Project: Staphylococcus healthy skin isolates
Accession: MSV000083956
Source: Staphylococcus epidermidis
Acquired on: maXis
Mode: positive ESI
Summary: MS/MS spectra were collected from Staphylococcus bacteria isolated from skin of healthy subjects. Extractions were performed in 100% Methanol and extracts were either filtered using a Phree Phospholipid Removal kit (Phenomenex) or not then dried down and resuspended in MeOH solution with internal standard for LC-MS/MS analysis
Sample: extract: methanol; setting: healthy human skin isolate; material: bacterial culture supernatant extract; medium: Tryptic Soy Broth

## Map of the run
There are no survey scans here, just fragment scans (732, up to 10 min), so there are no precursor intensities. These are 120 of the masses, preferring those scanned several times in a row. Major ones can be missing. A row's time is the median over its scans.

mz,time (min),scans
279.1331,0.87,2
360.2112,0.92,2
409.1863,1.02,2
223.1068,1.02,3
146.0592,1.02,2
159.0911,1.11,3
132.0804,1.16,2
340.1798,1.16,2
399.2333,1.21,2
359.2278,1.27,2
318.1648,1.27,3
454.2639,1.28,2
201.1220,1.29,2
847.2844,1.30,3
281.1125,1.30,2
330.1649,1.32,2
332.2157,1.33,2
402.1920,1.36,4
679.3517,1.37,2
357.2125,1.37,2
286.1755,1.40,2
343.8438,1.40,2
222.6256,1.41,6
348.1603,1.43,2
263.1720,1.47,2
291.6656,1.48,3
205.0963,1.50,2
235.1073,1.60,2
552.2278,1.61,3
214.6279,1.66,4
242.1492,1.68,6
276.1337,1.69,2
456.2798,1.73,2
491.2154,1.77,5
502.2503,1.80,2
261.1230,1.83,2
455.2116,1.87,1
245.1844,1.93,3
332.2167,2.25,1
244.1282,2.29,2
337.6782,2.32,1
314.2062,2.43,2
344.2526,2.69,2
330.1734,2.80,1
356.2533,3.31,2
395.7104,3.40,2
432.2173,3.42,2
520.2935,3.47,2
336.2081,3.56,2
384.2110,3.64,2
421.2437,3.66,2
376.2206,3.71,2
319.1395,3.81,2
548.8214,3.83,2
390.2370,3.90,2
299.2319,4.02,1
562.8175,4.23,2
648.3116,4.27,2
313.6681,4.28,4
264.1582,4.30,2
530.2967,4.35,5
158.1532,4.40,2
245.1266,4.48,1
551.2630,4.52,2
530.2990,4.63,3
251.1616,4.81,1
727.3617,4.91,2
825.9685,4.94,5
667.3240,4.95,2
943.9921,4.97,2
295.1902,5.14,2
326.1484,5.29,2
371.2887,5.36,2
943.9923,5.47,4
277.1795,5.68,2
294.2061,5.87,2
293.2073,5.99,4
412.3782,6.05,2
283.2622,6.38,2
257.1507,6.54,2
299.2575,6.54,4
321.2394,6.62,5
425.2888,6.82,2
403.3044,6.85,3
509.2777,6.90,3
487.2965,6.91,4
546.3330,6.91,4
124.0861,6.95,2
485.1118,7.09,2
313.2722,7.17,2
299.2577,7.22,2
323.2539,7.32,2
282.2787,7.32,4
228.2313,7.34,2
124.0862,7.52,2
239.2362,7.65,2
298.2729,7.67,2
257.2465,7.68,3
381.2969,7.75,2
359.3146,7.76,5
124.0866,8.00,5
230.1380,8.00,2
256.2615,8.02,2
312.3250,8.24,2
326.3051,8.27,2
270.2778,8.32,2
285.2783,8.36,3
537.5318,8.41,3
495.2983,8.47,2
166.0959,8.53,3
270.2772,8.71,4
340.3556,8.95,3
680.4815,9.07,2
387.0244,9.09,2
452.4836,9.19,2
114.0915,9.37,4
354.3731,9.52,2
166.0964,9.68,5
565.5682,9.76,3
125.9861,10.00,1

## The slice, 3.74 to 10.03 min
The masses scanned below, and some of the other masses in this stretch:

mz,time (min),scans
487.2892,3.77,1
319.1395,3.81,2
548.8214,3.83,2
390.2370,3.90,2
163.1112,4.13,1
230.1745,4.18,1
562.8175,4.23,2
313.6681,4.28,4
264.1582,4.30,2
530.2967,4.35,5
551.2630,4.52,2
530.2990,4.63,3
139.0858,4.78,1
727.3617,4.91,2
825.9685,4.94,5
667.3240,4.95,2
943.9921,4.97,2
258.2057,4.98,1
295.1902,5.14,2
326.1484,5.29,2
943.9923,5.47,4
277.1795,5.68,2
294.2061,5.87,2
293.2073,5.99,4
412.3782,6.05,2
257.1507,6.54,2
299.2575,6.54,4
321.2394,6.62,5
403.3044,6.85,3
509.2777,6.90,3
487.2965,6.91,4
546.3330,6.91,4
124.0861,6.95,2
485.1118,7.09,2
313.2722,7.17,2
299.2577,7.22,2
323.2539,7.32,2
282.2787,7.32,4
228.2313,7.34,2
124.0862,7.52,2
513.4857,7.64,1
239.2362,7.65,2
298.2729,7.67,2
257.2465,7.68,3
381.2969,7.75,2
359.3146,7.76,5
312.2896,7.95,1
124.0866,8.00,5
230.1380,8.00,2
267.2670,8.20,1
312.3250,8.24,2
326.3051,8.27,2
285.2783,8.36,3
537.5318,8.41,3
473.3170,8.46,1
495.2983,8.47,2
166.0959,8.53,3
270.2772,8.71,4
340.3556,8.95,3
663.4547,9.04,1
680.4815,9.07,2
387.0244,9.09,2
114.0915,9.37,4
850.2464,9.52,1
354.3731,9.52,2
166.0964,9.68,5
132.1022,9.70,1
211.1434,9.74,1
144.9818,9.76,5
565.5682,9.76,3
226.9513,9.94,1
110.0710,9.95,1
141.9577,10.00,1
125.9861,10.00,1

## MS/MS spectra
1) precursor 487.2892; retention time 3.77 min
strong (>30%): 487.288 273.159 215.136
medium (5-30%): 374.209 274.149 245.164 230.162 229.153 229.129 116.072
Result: Best ion formula, uncertain: C26H39N4O5+. A better scan would help confirm this.
Annotated peaks: m/z 487.288 C26H39N4O5+ precursor; m/z 273.159 C16H21N2O2+; m/z 245.164 C15H21N2O+; m/z 229.153 C11H21N2O3+; m/z 229.129 C9H17N4O3+; m/z 116.072 C5H10NO2+

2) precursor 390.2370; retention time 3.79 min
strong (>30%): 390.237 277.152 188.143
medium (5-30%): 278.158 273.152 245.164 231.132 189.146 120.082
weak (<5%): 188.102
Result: Best ion formula, uncertain: C21H32N3O4+. A better scan would help confirm this.
Annotated peaks: m/z 390.237 C21H32N3O4+ precursor; m/z 277.152 C15H21N2O3+; m/z 245.164 C15H21N2O+; m/z 231.132 C10H19N2O4+; m/z 188.143 C13H18N+; m/z 188.102 C7H14N3O3+; m/z 120.082 C8H10N+

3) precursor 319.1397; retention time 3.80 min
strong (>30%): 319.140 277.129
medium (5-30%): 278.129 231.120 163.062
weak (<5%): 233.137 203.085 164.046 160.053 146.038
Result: Losses from the precursor: C2H2O to 277.129, C3H2O3 to 233.137.

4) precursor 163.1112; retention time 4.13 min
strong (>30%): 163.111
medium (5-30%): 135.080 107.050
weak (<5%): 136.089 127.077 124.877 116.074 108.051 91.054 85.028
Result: The ion is C11H15O+.
Ranked candidates for C11H16O2 [M+H-H2O]+: 1-(4-ethoxyphenyl)propan-1-ol, CCOc1ccc(C(O)CC)cc1: 0.18; none of these: 0.82
Annotated peaks: m/z 163.111 C11H15O+ precursor; m/z 135.080 C9H11O+ loss of C2H4; m/z 107.050 C7H7O+ loss of C4H8; m/z 91.054 C7H7+ loss of C4H8O

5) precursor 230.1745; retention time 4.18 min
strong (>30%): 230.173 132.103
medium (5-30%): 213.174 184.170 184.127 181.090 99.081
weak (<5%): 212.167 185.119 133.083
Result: Likely formula C12H23NO3 ([M+H]+, ion C12H24NO3+). Class: Carboxylic acids and derivatives.
Annotated peaks: m/z 230.173 C12H24NO3+ precursor; m/z 212.167 C12H22NO2+ loss of H2O; m/z 184.170 C11H22NO+ loss of CH2O2; m/z 132.103 C6H14NO2+ loss of C6H10O; m/z 99.081 C6H11O+

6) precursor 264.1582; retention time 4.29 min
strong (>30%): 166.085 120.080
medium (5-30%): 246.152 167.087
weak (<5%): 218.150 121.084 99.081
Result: Phe-C6:0, C15H21NO3, [M+H]+, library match (level 2). SMILES CCCCCC(=O)NC(Cc1ccccc1)C(=O)O.
Annotated peaks: m/z 166.085 C9H12NO2+ loss of C6H10O; m/z 120.080 C8H10N+ phenylalanine immonium; m/z 99.081 C6H11O+

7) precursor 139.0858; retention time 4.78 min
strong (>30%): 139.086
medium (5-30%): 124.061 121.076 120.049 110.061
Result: Likely formula C7H10N2O ([M+H]+, ion C7H11N2O+).
Ranked candidates for C7H10N2O [M+H]+: 2,3,3a,4-tetrahydro-1H-indazol-6-ol, OC1=CCC2CNNC2=C1: 0.08; 2,4-diamino-6-methylphenol, Cc1cc(N)cc(N)c1O: 0.03; none of these: 0.89
Annotated peaks: m/z 139.086 C7H11N2O+ precursor; m/z 121.076 C7H9N2+ loss of H2O; m/z 110.061 C6H8NO+ loss of CH3N

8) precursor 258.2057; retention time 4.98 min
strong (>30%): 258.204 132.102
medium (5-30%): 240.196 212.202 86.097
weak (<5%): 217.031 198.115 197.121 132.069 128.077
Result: Likely formula C14H27NO3 ([M+H]+, ion C14H28NO3+). Class: Carboxylic acids and derivatives.
Ranked candidates for C14H27NO3 [M+H]+: Leu-C8:0, CCCCCCCC(=O)NC(CC(C)C)C(=O)O: 0.14; 3-methyl-2-(octanoylamino)pentanoic acid, CCCCCCCC(=O)NC(C(=O)O)C(C)CC (in silico): 0.06; none of these: 0.80
Annotated peaks: m/z 258.204 C14H28NO3+ precursor; m/z 240.196 C14H26NO2+ loss of H2O; m/z 212.202 C13H26NO+ loss of CH2O2; m/z 132.102 C6H14NO2+; m/z 86.097 C5H12N+

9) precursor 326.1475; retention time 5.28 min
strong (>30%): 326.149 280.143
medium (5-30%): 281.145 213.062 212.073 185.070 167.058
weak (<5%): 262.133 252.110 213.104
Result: Likely formula C18H19N3O3 ([M+H]+, ion C18H20N3O3+).
Ranked candidates for C18H19N3O3 [M+H]+: CC(C)CC(NC(=O)c1cc2c(cn1)[nH]c1ccccc12)C(=O)O: 0.51; CCC(C)C(NC(=O)c1cc2c(cn1)[nH]c1ccccc12)C(=O)O: 0.07; none of these: 0.42
Annotated peaks: m/z 326.149 C18H20N3O3+ precursor; m/z 280.143 C17H18N3O+ loss of CH2O2; m/z 262.133 C17H16N3+ loss of CH2O2 + H2O; m/z 252.110 C15H14N3O+ loss of C3H6O2; m/z 213.104 C13H13N2O+; m/z 185.070 C11H9N2O+

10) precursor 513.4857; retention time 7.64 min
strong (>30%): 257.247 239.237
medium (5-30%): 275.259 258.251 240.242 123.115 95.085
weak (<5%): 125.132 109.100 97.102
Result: The ion is C32H65O4+.
Annotated peaks: m/z 275.259 C16H35O3+; m/z 257.247 C16H33O2+; m/z 239.237 C16H31O+; m/z 125.132 C9H17+; m/z 123.115 C9H15+; m/z 109.100 C8H13+; m/z 97.102 C7H13+; m/z 95.085 C7H11+

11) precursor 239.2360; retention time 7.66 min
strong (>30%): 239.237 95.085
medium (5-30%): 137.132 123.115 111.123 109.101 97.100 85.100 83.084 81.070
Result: The ion is C16H31O+.
Annotated peaks: m/z 239.237 C16H31O+ precursor; m/z 137.132 C10H17+; m/z 123.115 C9H15+; m/z 109.101 C8H13+; m/z 97.100 C7H13+; m/z 95.085 C7H11+; m/z 85.100 C6H13+; m/z 83.084 C6H11+; m/z 81.070 C6H9+

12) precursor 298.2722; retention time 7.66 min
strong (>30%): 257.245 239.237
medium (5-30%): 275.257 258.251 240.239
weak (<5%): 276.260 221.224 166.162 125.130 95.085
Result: The ion is C18H36NO2+.
Annotated peaks: m/z 257.245 C16H33O2+ loss of C2H3N; m/z 239.237 C16H31O+ loss of C2H5NO

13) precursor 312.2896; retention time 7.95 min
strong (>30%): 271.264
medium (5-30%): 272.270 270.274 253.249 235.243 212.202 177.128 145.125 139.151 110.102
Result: The ion is C19H38NO2+.
Annotated peaks: m/z 271.264 C17H35O2+ loss of C2H3N; m/z 235.243 C17H31+ loss of C2H7NO2; m/z 212.202 C13H26NO+

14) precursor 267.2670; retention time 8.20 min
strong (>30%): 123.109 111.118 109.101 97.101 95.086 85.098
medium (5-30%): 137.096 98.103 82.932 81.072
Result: The ion is C18H35O+.
Annotated peaks: m/z 111.118 C8H15+; m/z 109.101 C8H13+; m/z 97.101 C7H13+; m/z 95.086 C7H11+

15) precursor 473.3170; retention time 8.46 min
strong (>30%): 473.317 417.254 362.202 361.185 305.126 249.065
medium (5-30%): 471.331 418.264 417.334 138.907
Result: Likely formula C29H45O3P ([M+H]+, ion C29H46O3P+). Class: Benzene and substituted derivatives.
Ranked candidates for C29H45O3P [M+H]+: CC(C)(C)c1ccc(OP(C)(=O)Oc2ccc(C(C)(C)C)cc2C(C)(C)C)c(C(C)(C)C)c1: 0.25; bis(2,4-ditert-butylphenyl) methyl phosphite, COP(Oc1ccc(C(C)(C)C)cc1C(C)(C)C)Oc1ccc(C(C)(C)C)cc1C(C)(C)C: 0.14; Cc1cc(C(C)(C)C)c(OP(O)Oc2ccc(C(C)(C)C)cc2C(C)(C)C)c(C(C)(C)C)c1: 0.11; none of these: 0.50
Annotated peaks: m/z 473.317 C29H46O3P+ precursor; m/z 417.254 C25H38O3P+ loss of C4H8; m/z 305.126 C17H22O3P+; m/z 249.065 C13H14O3P+

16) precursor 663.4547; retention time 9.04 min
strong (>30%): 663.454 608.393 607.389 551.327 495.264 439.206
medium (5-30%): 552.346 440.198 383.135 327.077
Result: Formula C42H63O4P, ion [M+H]+. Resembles Tris(2,4-di-tert-butylphenyl)phosphate (CC(C)(C)c1cc(C(C)(C)C)ccc1OP(=O)(Oc1ccc(C(C)(C)C)cc1C(C)(C)C)Oc1ccc(C(C)(C)C)cc1C(C)(C)C) but not peak for peak; possibly an isomer.
Annotated peaks: m/z 663.454 C42H64O4P+ precursor; m/z 607.389 C38H56O4P+ loss of C4H8; m/z 551.327 C34H48O4P+; m/z 495.264 C30H40O4P+; m/z 439.206 C26H32O4P+

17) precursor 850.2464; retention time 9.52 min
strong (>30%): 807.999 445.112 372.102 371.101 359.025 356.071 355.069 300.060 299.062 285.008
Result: Likely siloxane background ion. A better scan would help confirm this.

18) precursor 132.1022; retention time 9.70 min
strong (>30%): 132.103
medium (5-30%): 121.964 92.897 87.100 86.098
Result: Likely formula C6H13NO2 ([M+H]+, ion C6H14NO2+).

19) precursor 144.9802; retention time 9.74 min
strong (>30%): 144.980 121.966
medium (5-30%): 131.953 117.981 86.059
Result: Likely inorganic or metal-containing ion.

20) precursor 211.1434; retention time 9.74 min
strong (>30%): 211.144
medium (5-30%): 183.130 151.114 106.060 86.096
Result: The ion is C11H19N2O2+. A better scan would help confirm this.

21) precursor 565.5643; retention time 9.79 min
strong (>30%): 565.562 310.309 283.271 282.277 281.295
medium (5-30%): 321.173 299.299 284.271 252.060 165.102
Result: Best ion formula, uncertain: C36H73N2O2+.
Ranked candidates for C36H72N2O2 [M+H]+: N-[2-(hexadecanoylamino)ethyl]octadecanamide, CCCCCCCCCCCCCCCCCC(=O)NCCNC(=O)CCCCCCCCCCCCCCC: 0.20; N-[4-(hexadecanoylamino)butyl]hexadecanamide, CCCCCCCCCCCCCCCC(=O)NCCCCNC(=O)CCCCCCCCCCCCCCC: 0.04; none of these: 0.76
Annotated peaks: m/z 565.562 C36H73N2O2+ precursor; m/z 310.309 C20H40NO+; m/z 283.271 C17H35N2O+; m/z 282.277 C18H36NO+; m/z 281.295 C18H37N2+

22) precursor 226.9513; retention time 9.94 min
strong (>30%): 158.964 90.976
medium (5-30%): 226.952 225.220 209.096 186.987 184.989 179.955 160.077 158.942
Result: Likely salt cluster ion. A better scan would help confirm this.

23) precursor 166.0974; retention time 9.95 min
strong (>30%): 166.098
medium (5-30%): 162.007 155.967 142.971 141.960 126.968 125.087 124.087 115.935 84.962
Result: Best ion formula, uncertain: C8H12N3O+. A better scan would help confirm this.

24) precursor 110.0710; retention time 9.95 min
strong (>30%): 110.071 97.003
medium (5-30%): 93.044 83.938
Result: Likely formula C5H7N3 ([M+H]+, ion C5H8N3+).

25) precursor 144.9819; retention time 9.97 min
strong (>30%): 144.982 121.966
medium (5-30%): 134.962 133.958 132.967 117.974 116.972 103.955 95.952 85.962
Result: Best ion formula, uncertain: C5H2N2NaS+. A better scan would help confirm this. Much of the strong signal is not assigned to this ion.

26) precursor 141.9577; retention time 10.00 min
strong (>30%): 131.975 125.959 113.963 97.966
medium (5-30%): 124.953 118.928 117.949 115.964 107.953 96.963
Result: Likely inorganic or metal-containing ion. A better scan would help confirm this.

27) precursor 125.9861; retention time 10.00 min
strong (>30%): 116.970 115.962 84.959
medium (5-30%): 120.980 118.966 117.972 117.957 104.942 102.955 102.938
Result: Likely inorganic or metal-containing ion.

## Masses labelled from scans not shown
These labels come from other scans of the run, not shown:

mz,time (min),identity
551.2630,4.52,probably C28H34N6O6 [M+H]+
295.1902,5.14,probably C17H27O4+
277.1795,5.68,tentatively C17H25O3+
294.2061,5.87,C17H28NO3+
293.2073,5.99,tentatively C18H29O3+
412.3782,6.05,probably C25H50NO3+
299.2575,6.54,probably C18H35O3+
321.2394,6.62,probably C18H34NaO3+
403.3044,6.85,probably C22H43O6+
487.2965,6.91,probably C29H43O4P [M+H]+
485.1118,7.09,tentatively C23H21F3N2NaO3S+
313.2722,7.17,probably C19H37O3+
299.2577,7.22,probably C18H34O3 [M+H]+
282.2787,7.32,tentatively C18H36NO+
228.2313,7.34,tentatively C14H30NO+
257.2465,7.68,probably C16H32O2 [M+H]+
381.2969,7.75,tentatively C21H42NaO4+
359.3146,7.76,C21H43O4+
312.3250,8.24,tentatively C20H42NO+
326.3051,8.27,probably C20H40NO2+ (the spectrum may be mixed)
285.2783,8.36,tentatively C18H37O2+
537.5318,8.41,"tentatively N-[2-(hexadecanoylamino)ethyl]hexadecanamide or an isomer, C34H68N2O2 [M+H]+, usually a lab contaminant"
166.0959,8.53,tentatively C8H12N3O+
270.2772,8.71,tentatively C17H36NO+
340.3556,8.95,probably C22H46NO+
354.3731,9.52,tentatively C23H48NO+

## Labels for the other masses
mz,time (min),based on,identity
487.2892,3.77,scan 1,tentatively C26H39N4O5+
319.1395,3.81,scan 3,not assigned
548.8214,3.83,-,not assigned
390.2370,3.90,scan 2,tentatively C21H32N3O4+
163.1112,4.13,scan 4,C11H15O+
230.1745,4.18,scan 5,probably C12H23NO3 [M+H]+
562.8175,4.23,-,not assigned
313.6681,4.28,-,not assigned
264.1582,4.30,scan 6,"putatively Phe-C6:0, C15H21NO3 [M+H]+"
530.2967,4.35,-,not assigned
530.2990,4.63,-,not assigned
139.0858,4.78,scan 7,probably C7H10N2O [M+H]+
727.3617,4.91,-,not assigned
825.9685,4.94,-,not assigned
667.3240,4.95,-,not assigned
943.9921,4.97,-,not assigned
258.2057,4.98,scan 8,probably C14H27NO3 [M+H]+
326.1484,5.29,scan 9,probably C18H19N3O3 [M+H]+
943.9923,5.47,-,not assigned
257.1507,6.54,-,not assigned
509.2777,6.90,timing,probably [M+Na]+ of the molecule that gives 487.2965 (C29H43O4P)
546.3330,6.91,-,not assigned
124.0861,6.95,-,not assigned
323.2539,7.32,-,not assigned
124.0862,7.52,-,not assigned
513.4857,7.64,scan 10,C32H65O4+
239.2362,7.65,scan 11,C16H31O+
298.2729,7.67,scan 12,C18H36NO2+
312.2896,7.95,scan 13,C19H38NO2+
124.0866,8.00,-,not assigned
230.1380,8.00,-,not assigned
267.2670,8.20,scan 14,C18H35O+
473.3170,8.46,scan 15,probably C29H45O3P [M+H]+
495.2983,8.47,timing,probably [M+Na]+ of the molecule that gives 473.3170 (C29H45O3P)
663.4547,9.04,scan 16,"tentatively Tris(2,4-di-tert-butylphenyl)phosphate or an isomer, C42H63O4P [M+H]+, usually a lab contaminant"
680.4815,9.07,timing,"probably [M+NH4]+ of the molecule that gives 663.4547 (tentatively Tris(2,4-di-tert-butylphenyl)phosphate or an isomer), usually a lab contaminant"
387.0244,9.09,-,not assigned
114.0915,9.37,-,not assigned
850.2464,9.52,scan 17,probably a siloxane background ion
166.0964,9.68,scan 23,tentatively C8H12N3O+
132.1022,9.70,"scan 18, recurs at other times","probably C6H13NO2 [M+H]+ (perhaps background, or a peak's tail)"
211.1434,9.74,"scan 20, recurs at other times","probably C11H19N2O2+ (perhaps background, or a peak's tail)"
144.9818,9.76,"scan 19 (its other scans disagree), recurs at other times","probably an inorganic or metal-containing ion (perhaps background, or a peak's tail)"
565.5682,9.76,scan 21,tentatively C36H73N2O2+
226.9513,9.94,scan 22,probably a salt cluster ion
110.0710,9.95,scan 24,probably C5H7N3 [M+H]+
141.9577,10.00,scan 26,probably an inorganic or metal-containing ion
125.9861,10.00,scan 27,probably an inorganic or metal-containing ion

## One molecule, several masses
- At 6.91 min, 2 masses probably come from one molecule, C29H43O4P: 487.2965 [M+H]+ and 509.2777 [M+Na]+.
- At 8.46 min, 2 masses probably come from one molecule, C29H45O3P: 473.3170 [M+H]+ and 495.2983 [M+Na]+.
- At 9.04 min, 2 masses probably come from one molecule, tentatively Tris(2,4-di-tert-butylphenyl)phosphate or an isomer (C42H63O4P), usually a lab contaminant: 663.4547 [M+H]+ and 680.4815 [M+NH4]+.